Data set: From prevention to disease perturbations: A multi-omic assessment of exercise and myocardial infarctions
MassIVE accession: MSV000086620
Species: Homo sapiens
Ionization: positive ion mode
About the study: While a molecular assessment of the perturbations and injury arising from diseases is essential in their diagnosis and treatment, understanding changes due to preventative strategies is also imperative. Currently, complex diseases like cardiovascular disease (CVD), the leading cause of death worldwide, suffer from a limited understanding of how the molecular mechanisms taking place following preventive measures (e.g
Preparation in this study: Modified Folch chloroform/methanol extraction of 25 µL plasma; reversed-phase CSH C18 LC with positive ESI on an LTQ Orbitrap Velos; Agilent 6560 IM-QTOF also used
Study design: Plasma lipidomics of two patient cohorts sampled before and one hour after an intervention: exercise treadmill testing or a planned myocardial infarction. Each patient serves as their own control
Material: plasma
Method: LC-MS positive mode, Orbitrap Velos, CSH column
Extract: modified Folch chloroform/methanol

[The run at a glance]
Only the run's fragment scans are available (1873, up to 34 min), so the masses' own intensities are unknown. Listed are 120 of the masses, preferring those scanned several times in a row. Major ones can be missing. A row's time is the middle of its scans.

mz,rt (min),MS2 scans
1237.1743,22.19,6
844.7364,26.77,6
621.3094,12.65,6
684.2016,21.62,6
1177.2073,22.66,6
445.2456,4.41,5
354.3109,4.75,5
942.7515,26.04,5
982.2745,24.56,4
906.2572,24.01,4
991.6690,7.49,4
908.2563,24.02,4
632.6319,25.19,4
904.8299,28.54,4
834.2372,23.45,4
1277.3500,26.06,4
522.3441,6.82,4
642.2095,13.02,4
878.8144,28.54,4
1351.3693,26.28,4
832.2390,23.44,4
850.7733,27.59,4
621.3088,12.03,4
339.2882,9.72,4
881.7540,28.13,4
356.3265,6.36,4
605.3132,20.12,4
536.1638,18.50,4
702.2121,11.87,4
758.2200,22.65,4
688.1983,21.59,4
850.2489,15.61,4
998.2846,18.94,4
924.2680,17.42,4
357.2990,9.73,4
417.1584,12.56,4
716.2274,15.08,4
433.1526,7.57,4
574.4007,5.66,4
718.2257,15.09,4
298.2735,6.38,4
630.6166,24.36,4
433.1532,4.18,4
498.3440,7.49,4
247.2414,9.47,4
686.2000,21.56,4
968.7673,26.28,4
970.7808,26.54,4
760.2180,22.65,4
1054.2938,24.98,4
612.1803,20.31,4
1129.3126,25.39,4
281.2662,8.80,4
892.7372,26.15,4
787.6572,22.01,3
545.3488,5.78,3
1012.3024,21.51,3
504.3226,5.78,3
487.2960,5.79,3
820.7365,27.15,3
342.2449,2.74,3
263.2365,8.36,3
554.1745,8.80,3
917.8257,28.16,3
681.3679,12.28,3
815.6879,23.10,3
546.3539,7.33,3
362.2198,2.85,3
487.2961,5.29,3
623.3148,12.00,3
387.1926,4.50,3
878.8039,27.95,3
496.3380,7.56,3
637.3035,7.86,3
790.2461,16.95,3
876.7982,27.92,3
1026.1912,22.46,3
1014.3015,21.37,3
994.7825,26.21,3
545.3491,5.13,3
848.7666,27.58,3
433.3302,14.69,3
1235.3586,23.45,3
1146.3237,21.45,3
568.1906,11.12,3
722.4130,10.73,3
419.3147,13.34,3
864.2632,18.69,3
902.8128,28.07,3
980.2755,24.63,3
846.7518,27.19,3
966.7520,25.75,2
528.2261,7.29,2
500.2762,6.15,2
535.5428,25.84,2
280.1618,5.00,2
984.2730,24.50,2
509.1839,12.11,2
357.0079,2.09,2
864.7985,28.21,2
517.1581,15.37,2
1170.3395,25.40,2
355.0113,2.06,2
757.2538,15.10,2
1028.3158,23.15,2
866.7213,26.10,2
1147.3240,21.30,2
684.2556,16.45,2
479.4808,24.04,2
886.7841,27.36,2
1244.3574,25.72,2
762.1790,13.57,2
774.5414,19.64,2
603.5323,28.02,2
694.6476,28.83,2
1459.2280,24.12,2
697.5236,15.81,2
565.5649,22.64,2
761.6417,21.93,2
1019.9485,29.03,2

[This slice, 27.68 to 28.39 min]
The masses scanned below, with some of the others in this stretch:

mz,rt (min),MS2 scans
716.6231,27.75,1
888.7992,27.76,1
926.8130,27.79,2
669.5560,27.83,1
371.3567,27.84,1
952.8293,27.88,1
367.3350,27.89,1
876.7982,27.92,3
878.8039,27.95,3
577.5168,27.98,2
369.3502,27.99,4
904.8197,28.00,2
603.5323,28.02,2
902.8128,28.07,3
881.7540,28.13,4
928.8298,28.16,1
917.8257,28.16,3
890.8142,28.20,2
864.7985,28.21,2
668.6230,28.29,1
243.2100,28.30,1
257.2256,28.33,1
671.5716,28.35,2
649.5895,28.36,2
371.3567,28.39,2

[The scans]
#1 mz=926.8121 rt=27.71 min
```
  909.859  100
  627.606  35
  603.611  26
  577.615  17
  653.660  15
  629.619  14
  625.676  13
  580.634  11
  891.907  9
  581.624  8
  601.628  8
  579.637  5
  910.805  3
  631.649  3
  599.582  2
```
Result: Best ion formula, uncertain: C59H108NO6+. A better scan would help confirm this.

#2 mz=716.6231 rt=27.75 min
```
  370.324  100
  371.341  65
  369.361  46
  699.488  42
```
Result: Best ion formula, uncertain: C49H80NO2+. What was isolated is the M+2 isotope of that ion.

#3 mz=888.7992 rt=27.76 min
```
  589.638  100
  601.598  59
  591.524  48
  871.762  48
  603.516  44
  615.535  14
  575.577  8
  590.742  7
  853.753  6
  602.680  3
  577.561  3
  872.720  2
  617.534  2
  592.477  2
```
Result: Best ion formula, uncertain: C56H106NO6+.

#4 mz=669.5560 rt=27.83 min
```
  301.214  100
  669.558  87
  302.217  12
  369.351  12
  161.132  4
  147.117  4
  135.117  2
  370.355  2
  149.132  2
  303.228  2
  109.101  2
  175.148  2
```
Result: Tentatively the lipid CE 18:3 (C45H74O2, [M+Na]+).
Assigned peaks: 147.117 C11H15+ | 161.132 C12H17+ | 301.214 C18H30NaO2+ | 369.351 C27H45+ | 669.558 C45H74NaO2+ (precursor)

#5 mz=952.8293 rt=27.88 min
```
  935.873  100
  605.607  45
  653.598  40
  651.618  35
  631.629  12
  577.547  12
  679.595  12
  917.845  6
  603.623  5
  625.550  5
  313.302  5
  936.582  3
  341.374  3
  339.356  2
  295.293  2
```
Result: Composition C61H110NO6+; not identified further. A better scan would help confirm this.

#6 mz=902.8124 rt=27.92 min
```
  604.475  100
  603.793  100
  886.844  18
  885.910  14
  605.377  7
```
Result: Best ion formula, uncertain: C57H108NO6+.

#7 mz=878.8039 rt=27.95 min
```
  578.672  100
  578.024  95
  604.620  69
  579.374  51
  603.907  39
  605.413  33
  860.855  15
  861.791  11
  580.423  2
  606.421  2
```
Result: Best ion formula, uncertain: C55H106NO6+. What was isolated is the M+2 isotope of that ion.

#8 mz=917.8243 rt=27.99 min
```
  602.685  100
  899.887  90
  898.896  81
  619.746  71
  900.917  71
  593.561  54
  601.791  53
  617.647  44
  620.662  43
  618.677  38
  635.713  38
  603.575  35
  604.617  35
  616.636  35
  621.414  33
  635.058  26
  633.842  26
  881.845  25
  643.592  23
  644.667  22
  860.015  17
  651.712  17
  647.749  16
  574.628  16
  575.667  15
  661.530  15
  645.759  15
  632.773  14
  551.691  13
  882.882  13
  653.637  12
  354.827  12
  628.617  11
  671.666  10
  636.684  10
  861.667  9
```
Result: Best ion formula, uncertain: C57H109N2O6+. A better scan would help confirm this.

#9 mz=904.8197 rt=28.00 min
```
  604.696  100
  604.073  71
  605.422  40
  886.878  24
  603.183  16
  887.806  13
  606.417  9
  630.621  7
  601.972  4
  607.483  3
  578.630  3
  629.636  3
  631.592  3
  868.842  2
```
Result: Best ion formula, uncertain: C57H108NO6+. What was isolated is the M+2 isotope of that ion.

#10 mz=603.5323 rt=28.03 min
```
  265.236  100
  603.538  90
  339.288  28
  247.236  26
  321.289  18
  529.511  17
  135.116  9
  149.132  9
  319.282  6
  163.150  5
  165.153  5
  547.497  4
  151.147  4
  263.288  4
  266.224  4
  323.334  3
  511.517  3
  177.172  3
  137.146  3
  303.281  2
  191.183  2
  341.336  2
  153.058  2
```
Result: Best ion formula, uncertain: C39H71O4+. Much of the strong signal is not assigned to this ion.

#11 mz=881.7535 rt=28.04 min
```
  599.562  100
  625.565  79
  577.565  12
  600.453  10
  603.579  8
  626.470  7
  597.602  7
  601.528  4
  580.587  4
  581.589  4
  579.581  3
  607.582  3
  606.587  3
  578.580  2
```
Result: C55H102NaO6+; most likely C55H102O6 as [M+Na]+. No structure assigned. A better scan would help confirm this.
Assigned peaks: 599.562 C37H75O5+

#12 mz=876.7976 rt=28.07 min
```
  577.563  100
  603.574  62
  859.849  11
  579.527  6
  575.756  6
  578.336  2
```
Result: Composition C55H106NO6+; not identified further. A better scan would help confirm this.

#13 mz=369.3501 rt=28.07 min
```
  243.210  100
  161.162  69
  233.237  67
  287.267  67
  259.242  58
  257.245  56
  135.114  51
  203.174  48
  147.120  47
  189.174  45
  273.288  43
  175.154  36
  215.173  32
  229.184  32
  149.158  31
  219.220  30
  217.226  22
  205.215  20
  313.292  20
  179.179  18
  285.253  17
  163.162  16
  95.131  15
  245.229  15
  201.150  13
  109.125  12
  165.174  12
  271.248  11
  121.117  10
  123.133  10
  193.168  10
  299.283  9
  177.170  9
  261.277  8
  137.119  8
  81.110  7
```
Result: Best ion formula, uncertain: C27H45+. Much of the strong signal is not assigned to this ion.

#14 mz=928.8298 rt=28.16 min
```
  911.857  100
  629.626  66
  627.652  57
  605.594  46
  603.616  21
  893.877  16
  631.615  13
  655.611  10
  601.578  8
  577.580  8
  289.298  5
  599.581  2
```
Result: Best ion formula, uncertain: C59H110NO6+.

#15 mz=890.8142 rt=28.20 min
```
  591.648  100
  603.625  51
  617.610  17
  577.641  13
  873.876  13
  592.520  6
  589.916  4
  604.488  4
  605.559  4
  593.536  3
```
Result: Composition C56H108NO6+; not identified further. A better scan would help confirm this.

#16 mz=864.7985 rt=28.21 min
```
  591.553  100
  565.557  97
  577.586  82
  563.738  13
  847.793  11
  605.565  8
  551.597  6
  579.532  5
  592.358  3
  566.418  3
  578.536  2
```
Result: Composition C54H106NO6+; not identified further. A better scan would help confirm this.

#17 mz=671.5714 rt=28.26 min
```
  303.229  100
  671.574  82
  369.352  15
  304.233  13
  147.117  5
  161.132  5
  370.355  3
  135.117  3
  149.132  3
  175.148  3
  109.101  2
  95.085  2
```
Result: Tentatively the lipid CE 18:2 (C45H76O2, [M+Na]+).
Assigned peaks: 147.117 C11H15+ | 161.132 C12H17+ | 303.229 C18H32NaO2+ | 369.352 C27H45+ | 671.574 C45H76NaO2+ (precursor)

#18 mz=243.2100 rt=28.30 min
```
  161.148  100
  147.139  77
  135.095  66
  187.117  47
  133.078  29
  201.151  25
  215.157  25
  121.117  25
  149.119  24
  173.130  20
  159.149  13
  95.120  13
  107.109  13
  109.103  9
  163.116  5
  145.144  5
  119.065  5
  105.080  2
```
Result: Composition C18H27+; not identified further. A better scan would help confirm this. Much of the strong signal is not assigned to this ion.

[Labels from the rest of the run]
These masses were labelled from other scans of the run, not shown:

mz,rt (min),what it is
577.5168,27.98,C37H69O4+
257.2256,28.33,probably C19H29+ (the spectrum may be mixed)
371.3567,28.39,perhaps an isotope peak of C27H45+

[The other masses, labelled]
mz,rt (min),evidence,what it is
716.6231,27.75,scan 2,perhaps an isotope peak of C49H80NO2+
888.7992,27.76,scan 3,tentatively C56H106NO6+
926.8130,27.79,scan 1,tentatively C59H108NO6+
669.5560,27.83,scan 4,"tentatively CE 18:3, C45H74O2 [M+Na]+"
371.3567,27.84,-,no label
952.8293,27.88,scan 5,probably C61H110NO6+
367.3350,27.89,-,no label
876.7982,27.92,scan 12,probably C55H106NO6+
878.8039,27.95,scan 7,perhaps an isotope peak of C55H106NO6+
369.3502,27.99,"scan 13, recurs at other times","tentatively C27H45+ (the spectrum may be mixed) (perhaps background, or a peak's tail)"
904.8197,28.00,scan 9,perhaps an isotope peak of C57H108NO6+
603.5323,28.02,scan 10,tentatively C39H71O4+ (the spectrum may be mixed)
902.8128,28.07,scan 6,tentatively C57H108NO6+
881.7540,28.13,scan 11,probably C55H102O6 [M+Na]+
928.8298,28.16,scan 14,tentatively C59H110NO6+
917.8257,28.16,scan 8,tentatively C57H109N2O6+
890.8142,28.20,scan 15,probably C56H108NO6+
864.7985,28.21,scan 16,probably C54H106NO6+
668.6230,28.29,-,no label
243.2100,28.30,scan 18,probably C18H27+ (the spectrum may be mixed)
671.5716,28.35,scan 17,"tentatively CE 18:2, C45H76O2 [M+Na]+"
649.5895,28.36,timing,probably [M+H]+ of the molecule that gives 671.5716 (tentatively CE 18:2)

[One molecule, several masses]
- At 28.35 min, 2 masses probably come from one molecule, tentatively CE 18:2 (C45H76O2): 671.5716 [M+Na]+ and 649.5895 [M+H]+.